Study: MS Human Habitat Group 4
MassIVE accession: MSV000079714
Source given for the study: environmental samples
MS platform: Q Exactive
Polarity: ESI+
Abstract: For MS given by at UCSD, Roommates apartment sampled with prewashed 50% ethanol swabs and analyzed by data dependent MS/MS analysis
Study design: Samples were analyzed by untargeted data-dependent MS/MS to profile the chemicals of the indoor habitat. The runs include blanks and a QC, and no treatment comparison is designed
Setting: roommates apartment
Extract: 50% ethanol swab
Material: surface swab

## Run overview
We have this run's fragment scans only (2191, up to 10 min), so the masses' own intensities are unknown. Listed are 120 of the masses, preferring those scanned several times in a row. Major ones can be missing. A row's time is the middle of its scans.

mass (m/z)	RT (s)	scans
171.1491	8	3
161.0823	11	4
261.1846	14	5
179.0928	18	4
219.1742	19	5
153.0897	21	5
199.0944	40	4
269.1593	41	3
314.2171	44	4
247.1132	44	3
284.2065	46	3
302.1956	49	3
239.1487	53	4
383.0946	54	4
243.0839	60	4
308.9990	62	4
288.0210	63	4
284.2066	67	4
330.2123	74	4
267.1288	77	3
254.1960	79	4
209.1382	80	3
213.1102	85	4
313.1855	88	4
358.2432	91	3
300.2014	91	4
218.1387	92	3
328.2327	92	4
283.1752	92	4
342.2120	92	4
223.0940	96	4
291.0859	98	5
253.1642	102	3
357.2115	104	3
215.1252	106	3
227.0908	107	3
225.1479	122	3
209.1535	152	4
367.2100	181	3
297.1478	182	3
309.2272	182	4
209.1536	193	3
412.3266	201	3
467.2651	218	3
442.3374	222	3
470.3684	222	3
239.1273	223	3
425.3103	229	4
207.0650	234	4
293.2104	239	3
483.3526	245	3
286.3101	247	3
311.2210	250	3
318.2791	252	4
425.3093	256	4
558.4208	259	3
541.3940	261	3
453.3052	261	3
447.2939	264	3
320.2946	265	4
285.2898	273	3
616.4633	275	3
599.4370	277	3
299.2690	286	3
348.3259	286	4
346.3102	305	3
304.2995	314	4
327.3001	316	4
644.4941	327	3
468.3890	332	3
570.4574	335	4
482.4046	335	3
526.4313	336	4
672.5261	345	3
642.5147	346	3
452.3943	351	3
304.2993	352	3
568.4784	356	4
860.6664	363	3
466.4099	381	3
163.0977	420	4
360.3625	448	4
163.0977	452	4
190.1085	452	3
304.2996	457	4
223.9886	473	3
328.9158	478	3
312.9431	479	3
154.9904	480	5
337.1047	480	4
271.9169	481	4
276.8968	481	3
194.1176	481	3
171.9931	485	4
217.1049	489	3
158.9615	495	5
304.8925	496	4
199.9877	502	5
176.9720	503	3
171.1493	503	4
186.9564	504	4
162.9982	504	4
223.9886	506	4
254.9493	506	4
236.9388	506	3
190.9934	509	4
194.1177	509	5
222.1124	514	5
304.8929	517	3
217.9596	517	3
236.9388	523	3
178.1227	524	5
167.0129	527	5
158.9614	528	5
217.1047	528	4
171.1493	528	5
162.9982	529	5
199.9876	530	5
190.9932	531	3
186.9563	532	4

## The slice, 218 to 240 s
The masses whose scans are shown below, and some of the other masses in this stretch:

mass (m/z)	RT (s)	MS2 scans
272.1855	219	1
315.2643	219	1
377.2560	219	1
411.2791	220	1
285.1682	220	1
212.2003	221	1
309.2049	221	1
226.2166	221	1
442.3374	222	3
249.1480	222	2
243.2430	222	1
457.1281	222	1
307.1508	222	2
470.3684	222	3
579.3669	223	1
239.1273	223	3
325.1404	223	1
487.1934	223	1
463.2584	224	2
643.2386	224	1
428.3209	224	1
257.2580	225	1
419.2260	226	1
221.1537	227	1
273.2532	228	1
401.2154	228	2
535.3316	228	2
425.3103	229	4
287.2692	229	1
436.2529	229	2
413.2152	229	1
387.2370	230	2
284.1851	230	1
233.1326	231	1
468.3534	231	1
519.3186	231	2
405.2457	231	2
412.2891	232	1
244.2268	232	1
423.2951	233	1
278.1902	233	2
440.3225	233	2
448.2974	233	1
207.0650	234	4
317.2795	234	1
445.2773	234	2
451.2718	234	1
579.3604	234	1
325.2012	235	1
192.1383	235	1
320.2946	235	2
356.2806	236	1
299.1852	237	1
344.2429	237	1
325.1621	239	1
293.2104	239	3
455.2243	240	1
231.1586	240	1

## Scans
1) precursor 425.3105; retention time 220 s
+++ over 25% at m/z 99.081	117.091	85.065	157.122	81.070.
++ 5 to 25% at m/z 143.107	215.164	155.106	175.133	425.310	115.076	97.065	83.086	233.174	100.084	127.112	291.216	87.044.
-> The ion is C21H45O8+.
Assigned peaks:
  m/z 81.070 C6H9+
  m/z 83.086 C6H11+
  m/z 85.065 C5H9O+
  m/z 87.044 C4H7O2+
  m/z 97.065 C6H9O+
  m/z 99.081 C6H11O+
  m/z 115.076 C6H11O2+
  m/z 117.091 C6H13O2+
  m/z 127.112 C8H15O+
  m/z 143.107 C8H15O2+
  m/z 155.106 C9H15O2+
  m/z 157.122 C9H17O2+
  m/z 175.133 C9H19O3+
  m/z 215.164 C12H23O3+
  m/z 233.174 C12H25O4+ (loss of C9H20O4)
  m/z 291.216 C15H31O5+ (loss of C6H14O3)
  m/z 425.310 C21H45O8+ precursor

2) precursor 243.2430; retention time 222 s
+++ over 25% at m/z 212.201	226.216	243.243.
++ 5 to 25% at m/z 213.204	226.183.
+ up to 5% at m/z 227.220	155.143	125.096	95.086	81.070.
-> Likely formula C14H30N2O ([M+H]+, ion C14H31N2O+).
Assigned peaks:
  m/z 155.143 C10H19O+ (loss of C4H12N2)
  m/z 212.201 C13H26NO+ (loss of CH5N)
  m/z 226.216 C14H28NO+ (loss of NH3)
  m/z 243.243 C14H31N2O+ precursor

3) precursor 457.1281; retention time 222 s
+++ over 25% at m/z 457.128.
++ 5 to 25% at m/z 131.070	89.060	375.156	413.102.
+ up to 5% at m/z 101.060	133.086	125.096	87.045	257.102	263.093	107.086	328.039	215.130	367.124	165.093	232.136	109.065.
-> Low-mass fragments fit 109.065 C7H9O+, 107.086 C8H11+, 101.060 C5H9O2+, 89.060 C4H9O2+, 87.045 C4H7O2+. Possible markers: 89.060 (polyethylene glycol unit).

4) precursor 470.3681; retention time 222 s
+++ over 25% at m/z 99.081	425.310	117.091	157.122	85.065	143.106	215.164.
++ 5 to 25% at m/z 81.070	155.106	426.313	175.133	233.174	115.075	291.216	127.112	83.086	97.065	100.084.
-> Likely formula C23H48O8 ([M+NH4]+, ion C23H52NO8+). A better scan would help confirm this.
Candidates for C23H48O8 [M+NH4]+, with the chance of each:
  CCOCC(C)OCC(C)OCC(C)OCC(C)OCC(C)OCC(C)OCC(C)O (0.27)
  CCOC(C)COC(C)COC(C)COC(C)COC(C)COC(C)COC(C)CO (0.07)
  not listed (0.66)
Assigned peaks:
  m/z 81.070 C6H9+
  m/z 83.086 C6H11+
  m/z 85.065 C5H9O+
  m/z 97.065 C6H9O+
  m/z 99.081 C6H11O+
  m/z 115.075 C6H11O2+
  m/z 117.091 C6H13O2+
  m/z 127.112 C8H15O+
  m/z 143.106 C8H15O2+
  m/z 155.106 C9H15O2+
  m/z 157.122 C9H17O2+
  m/z 175.133 C9H19O3+
  m/z 215.164 C12H23O3+
  m/z 233.174 C12H25O4+
  m/z 425.310 C21H45O8+ (loss of C2H7N)

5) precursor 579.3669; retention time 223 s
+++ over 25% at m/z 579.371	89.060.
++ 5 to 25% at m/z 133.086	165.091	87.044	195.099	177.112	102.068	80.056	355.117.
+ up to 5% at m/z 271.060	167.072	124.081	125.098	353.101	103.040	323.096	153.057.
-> Low-mass fragments fit 89.060 C4H9O2+, 87.044 C4H7O2+. Possible markers: 89.060 (polyethylene glycol unit).

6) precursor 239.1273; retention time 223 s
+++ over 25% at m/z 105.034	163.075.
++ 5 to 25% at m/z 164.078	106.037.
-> Likely formula C13H18O4 ([M+H]+, ion C13H19O4+). Likely class: Benzene and substituted derivatives.
Assigned peaks:
  m/z 105.034 C7H5O+ (loss of C6H14O3)
  m/z 163.075 C10H11O2+ (loss of C3H8O2)

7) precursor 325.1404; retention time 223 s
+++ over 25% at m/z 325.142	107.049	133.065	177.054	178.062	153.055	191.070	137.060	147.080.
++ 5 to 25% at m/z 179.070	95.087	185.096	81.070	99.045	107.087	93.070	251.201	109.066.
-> Low-mass fragments fit 107.049 C7H7O+, 93.070 C7H9+, 81.070 C6H9+.

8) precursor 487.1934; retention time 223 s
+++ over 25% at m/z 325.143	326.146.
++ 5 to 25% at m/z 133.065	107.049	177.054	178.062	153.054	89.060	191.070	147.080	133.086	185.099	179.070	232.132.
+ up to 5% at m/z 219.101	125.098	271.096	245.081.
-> Neutral losses: C6H10O5 to 325.143. Low-mass fragments fit 107.049 C7H7O+, 89.060 C4H9O2+.

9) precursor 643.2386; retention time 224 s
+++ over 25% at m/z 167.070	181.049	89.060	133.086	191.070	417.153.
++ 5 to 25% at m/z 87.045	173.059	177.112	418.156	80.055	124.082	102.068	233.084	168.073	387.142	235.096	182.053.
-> Likely formula C33H38O13 ([M+H]+, ion C33H39O13+).
Assigned peaks:
  m/z 87.045 C4H7O2+
  m/z 89.060 C4H9O2+
  m/z 167.070 C9H11O3+
  m/z 173.059 C11H9O2+
  m/z 177.112 C8H17O4+
  m/z 181.049 C9H9O4+
  m/z 191.070 C11H11O3+
  m/z 235.096 C13H15O4+
  m/z 417.153 C22H25O8+

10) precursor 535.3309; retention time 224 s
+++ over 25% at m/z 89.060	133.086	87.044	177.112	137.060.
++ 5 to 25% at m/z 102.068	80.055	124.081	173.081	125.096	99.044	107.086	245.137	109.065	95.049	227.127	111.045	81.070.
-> Low-mass fragments fit 111.045 C6H7O2+, 109.065 C7H9O+, 107.086 C8H11+, 99.044 C5H7O2+, 95.049 C6H7O+, 89.060 C4H9O2+, 87.044 C4H7O2+, 81.070 C6H9+. Possible markers: 89.060 (polyethylene glycol unit).

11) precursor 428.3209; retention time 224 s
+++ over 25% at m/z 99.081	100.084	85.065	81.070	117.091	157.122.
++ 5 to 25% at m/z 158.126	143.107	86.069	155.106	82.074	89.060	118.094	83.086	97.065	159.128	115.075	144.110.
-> Low-mass fragments fit 157.122 C9H17O2+, 117.091 C6H13O2+, 99.081 C6H11O+, 97.065 C6H9O+, 89.060 C4H9O2+, 85.065 C5H9O+, 83.086 C6H11+, 81.070 C6H9+.

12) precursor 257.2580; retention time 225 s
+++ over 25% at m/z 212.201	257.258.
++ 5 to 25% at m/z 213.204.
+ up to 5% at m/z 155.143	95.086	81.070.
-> [M+H]+ of C15H32N2O, probably N-[3-(dimethylamino)propyl]decanamide, CCCCCCCCCC(=O)NCCCN(C)C. Likely class: Fatty Acyls.
Candidates for C15H32N2O [M+H]+, with the chance of each:
  N-[3-(dimethylamino)propyl]decanamide, CCCCCCCCCC(=O)NCCCN(C)C (0.79)
  not listed (0.21)
Assigned peaks:
  m/z 155.143 C10H19O+ (*C(=O)CCCCCCCCC)
  m/z 212.201 C13H26NO+ (loss of C2H7N)
  m/z 257.258 C15H33N2O+ precursor

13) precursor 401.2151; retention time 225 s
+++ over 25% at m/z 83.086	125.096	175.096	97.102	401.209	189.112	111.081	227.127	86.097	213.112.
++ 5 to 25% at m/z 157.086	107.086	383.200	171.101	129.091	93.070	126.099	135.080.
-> Low-mass fragments fit 111.081 C7H11O+, 107.086 C8H11+, 97.102 C7H13+, 93.070 C7H9+, 86.097 C5H12N+, 83.086 C6H11+. Possible markers: 86.097 (leucine or isoleucine immonium).

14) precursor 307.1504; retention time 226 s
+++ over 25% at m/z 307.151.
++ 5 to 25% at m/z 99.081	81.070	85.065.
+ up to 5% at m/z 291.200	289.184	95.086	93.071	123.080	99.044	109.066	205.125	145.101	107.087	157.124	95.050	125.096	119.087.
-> Likely formula C15H24O5 ([M+Na]+, ion C15H24NaO5+). A better scan would help confirm this.
Assigned peaks:
  m/z 81.070 C6H9+
  m/z 85.065 C5H9O+
  m/z 95.086 C7H11+
  m/z 99.044 C5H7O2+
  m/z 99.081 C6H11O+
  m/z 123.080 C8H11O+ (loss of C7H13NaO4)
  m/z 125.096 C8H13O+ (loss of C7H11NaO4)
  m/z 145.101 C11H13+
  m/z 307.151 C15H24NaO5+ precursor

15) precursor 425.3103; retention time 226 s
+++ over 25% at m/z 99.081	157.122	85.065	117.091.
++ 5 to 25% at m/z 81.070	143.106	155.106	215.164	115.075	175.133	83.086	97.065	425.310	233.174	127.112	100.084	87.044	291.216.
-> Likely formula C21H44O8 ([M+H]+, ion C21H45O8+).
Assigned peaks:
  m/z 81.070 C6H9+
  m/z 83.086 C6H11+
  m/z 85.065 C5H9O+
  m/z 87.044 C4H7O2+
  m/z 97.065 C6H9O+
  m/z 99.081 C6H11O+
  m/z 115.075 C6H11O2+
  m/z 117.091 C6H13O2+
  m/z 127.112 C8H15O+
  m/z 143.106 C8H15O2+
  m/z 155.106 C9H15O2+
  m/z 157.122 C9H17O2+
  m/z 175.133 C9H19O3+
  m/z 215.164 C12H23O3+
  m/z 233.174 C12H25O4+ (loss of C9H20O4)
  m/z 291.216 C15H31O5+ (loss of C6H14O3)
  m/z 425.310 C21H45O8+ precursor

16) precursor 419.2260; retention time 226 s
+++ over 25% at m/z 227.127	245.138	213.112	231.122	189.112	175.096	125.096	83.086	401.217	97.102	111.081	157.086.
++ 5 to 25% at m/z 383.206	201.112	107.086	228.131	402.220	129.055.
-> Best ion formula, uncertain: C20H35O9+.
Assigned peaks:
  m/z 83.086 C6H11+
  m/z 97.102 C7H13+
  m/z 107.086 C8H11+
  m/z 111.081 C7H11O+
  m/z 125.096 C8H13O+
  m/z 129.055 C6H9O3+
  m/z 157.086 C8H13O3+
  m/z 175.096 C8H15O4+
  m/z 189.112 C9H17O4+
  m/z 201.112 C10H17O4+
  m/z 213.112 C11H17O4+
  m/z 227.127 C12H19O4+ (loss of C8H16O5)
  m/z 231.122 C11H19O5+ (loss of C9H16O4)
  m/z 245.138 C12H21O5+ (loss of C8H14O4)
  m/z 383.206 C20H31O7+ (loss of 2 H2O)
  m/z 401.217 C20H33O8+ (loss of H2O)

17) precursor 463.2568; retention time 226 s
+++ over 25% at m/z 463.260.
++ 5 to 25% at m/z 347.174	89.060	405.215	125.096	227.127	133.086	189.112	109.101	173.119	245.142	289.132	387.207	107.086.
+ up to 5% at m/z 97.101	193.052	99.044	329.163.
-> Low-mass fragments fit 109.101 C8H13+, 107.086 C8H11+, 99.044 C5H7O2+, 97.101 C7H13+, 89.060 C4H9O2+. Possible markers: 89.060 (polyethylene glycol unit).

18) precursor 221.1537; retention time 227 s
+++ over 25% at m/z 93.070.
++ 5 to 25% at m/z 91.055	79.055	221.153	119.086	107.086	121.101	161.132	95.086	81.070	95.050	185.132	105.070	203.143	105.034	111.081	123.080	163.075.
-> The ion is C14H21O2+.
Assigned peaks:
  m/z 79.055 C6H7+ (loss of C8H14O2)
  m/z 81.070 C6H9+ (loss of C8H12O2)
  m/z 91.055 C7H7+ (loss of C7H14O2)
  m/z 93.070 C7H9+ (loss of C7H12O2)
  m/z 95.050 C6H7O+ (loss of C8H14O)
  m/z 95.086 C7H11+ (loss of C7H10O2)
  m/z 105.034 C7H5O+ (loss of C7H16O)
  m/z 105.070 C8H9+ (loss of C6H12O2)
  m/z 107.086 C8H11+ (loss of C6H10O2)
  m/z 111.081 C7H11O+ (loss of C7H10O)
  m/z 119.086 C9H11+ (loss of C5H10O2)
  m/z 121.101 C9H13+ (loss of C5H8O2)
  m/z 123.080 C8H11O+ (loss of C6H10O)
  m/z 161.132 C12H17+ (loss of C2H4O2)
  m/z 163.075 C10H11O2+ (loss of C4H10)
  m/z 185.132 C14H17+ (loss of 2 H2O)
  m/z 203.143 C14H19O+ (loss of H2O)
  m/z 221.153 C14H21O2+ precursor

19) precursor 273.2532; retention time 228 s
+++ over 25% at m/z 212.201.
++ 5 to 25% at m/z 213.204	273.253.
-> The ion is C15H33N2O2+.
Assigned peaks:
  m/z 212.201 C13H26NO+ (loss of C2H7NO)
  m/z 273.253 C15H33N2O2+ precursor

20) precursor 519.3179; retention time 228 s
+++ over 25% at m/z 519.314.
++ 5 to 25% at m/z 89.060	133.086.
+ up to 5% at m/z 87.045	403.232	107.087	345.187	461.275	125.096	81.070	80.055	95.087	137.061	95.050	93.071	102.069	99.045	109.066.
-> Low-mass fragments fit 125.096 C8H13O+, 95.050 C6H7O+, 89.060 C4H9O2+, 87.045 C4H7O2+, 81.070 C6H9+. Possible markers: 89.060 (polyethylene glycol unit).

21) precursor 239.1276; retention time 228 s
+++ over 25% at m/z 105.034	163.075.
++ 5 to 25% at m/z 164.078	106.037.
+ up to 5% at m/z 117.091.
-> Likely formula C13H18O4 ([M+H]+, ion C13H19O4+). Likely class: Benzene and substituted derivatives.
Assigned peaks:
  m/z 105.034 C7H5O+ (loss of C6H14O3)
  m/z 117.091 C6H13O2+ (loss of C7H6O2)
  m/z 163.075 C10H11O2+ (loss of C3H8O2)

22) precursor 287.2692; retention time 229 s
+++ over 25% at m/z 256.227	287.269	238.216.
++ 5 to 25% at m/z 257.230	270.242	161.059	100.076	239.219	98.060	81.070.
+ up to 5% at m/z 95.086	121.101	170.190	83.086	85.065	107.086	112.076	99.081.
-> Likely formula C16H34N2O2 ([M+H]+, ion C16H35N2O2+).
Assigned peaks:
  m/z 81.070 C6H9+
  m/z 95.086 C7H11+
  m/z 98.060 C5H8NO+
  m/z 100.076 C5H10NO+ (loss of C11H25NO)
  m/z 238.216 C15H28NO+
  m/z 256.227 C15H30NO2+ (loss of CH5N)
  m/z 270.242 C16H32NO2+ (loss of NH3)
  m/z 287.269 C16H35N2O2+ precursor

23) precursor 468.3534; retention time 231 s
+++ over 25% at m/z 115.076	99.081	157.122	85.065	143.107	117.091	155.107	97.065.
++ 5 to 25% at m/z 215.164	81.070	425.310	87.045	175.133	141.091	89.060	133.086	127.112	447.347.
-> Tentative formulas, best first: C23H50NO8+ 0.39. Low-mass fragments fit 117.091 C6H13O2+, 115.076 C6H11O2+, 99.081 C6H11O+, 97.065 C6H9O+, 89.060 C4H9O2+, 87.045 C4H7O2+, 85.065 C5H9O+, 81.070 C6H9+.

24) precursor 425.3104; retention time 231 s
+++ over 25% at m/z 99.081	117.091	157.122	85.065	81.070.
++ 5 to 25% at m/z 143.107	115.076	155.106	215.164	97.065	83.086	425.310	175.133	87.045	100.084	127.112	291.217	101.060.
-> Likely formula C21H44O8 ([M+H]+, ion C21H45O8+).
Assigned peaks:
  m/z 81.070 C6H9+
  m/z 83.086 C6H11+
  m/z 85.065 C5H9O+
  m/z 87.045 C4H7O2+
  m/z 97.065 C6H9O+
  m/z 99.081 C6H11O+
  m/z 101.060 C5H9O2+
  m/z 115.076 C6H11O2+
  m/z 117.091 C6H13O2+
  m/z 127.112 C8H15O+
  m/z 143.107 C8H15O2+
  m/z 155.106 C9H15O2+
  m/z 157.122 C9H17O2+
  m/z 175.133 C9H19O3+
  m/z 215.164 C12H23O3+
  m/z 291.217 C15H31O5+ (loss of C6H14O3)
  m/z 425.310 C21H45O8+ precursor

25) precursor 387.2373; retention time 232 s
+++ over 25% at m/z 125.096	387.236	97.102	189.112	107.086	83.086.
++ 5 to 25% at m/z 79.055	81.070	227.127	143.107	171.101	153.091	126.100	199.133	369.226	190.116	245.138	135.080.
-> The ion is C20H35O7+.
Assigned peaks:
  m/z 79.055 C6H7+
  m/z 81.070 C6H9+
  m/z 83.086 C6H11+
  m/z 97.102 C7H13+
  m/z 107.086 C8H11+
  m/z 125.096 C8H13O+
  m/z 135.080 C9H11O+
  m/z 143.107 C8H15O2+
  m/z 153.091 C9H13O2+
  m/z 171.101 C9H15O3+
  m/z 189.112 C9H17O4+ (loss of C11H18O3)
  m/z 199.133 C11H19O3+ (loss of C9H16O4)
  m/z 227.127 C12H19O4+ (loss of C8H16O3)
  m/z 245.138 C12H21O5+ (loss of C8H14O2)
  m/z 369.226 C20H33O6+ (loss of H2O)
  m/z 387.236 C20H35O7+ precursor

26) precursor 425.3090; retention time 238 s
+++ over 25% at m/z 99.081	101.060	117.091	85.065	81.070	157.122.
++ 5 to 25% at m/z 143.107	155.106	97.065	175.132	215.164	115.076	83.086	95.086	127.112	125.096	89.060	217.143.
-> Likely formula C21H44O8 ([M+H]+, ion C21H45O8+).
Assigned peaks:
  m/z 81.070 C6H9+
  m/z 83.086 C6H11+
  m/z 85.065 C5H9O+
  m/z 89.060 C4H9O2+
  m/z 95.086 C7H11+
  m/z 97.065 C6H9O+
  m/z 99.081 C6H11O+
  m/z 101.060 C5H9O2+
  m/z 115.076 C6H11O2+
  m/z 117.091 C6H13O2+
  m/z 125.096 C8H13O+
  m/z 127.112 C8H15O+
  m/z 143.107 C8H15O2+
  m/z 155.106 C9H15O2+
  m/z 157.122 C9H17O2+
  m/z 175.132 C9H19O3+
  m/z 215.164 C12H23O3+
  m/z 217.143 C11H21O4+

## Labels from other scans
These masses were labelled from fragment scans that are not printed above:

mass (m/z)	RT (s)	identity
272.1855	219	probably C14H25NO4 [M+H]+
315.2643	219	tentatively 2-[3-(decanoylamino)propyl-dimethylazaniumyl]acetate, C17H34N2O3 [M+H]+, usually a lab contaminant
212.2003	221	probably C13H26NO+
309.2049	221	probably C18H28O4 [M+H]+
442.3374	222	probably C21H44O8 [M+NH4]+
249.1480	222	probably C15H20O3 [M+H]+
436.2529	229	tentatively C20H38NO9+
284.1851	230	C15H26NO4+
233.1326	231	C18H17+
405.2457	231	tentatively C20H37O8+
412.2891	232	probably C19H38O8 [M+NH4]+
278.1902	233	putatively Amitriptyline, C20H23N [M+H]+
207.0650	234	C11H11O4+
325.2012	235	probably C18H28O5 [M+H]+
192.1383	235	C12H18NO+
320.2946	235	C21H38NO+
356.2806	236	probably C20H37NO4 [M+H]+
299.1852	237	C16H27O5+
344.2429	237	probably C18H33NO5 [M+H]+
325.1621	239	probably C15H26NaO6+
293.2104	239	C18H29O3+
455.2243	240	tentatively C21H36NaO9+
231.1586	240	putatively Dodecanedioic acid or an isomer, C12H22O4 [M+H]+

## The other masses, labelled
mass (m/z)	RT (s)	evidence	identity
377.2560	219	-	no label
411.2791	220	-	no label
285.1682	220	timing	probably [M+H]+ of the molecule that gives 307.1508 (C15H24O5)
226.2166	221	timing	probably [M+H-NH3]+ of the molecule that gives 243.2430 (C14H30N2O)
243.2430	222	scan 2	probably C14H30N2O [M+H]+
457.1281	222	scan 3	no label
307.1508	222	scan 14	probably C15H24O5 [M+Na]+
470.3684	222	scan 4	probably C23H48O8 [M+NH4]+
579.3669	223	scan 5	no label
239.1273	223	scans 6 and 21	probably C13H18O4 [M+H]+
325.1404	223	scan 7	no label
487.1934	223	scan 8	no label
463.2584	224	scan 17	no label
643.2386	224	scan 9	probably C33H38O13 [M+H]+
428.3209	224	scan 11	no label
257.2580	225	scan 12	likely N-[3-(dimethylamino)propyl]decanamide, C15H32N2O [M+H]+, usually a lab contaminant
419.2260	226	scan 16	tentatively C20H35O9+
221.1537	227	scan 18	C14H21O2+
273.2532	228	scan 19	C15H33N2O2+
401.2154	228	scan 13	no label
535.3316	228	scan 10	no label
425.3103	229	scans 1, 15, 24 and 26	probably C21H44O8 [M+H]+
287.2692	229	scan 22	probably C16H34N2O2 [M+H]+
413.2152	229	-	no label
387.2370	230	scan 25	C20H35O7+
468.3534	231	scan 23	no label
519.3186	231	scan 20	no label
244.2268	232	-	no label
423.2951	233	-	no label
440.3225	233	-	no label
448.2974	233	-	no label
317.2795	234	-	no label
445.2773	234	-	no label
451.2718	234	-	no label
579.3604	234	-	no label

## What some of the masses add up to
- At 222 s, 2 masses probably come from one molecule, C14H30N2O: 243.2430 [M+H]+ and 226.2166 [M+H-NH3]+.
- At 222 s, 2 masses probably come from one molecule, C15H24O5: 307.1508 [M+Na]+ and 285.1682 [M+H]+.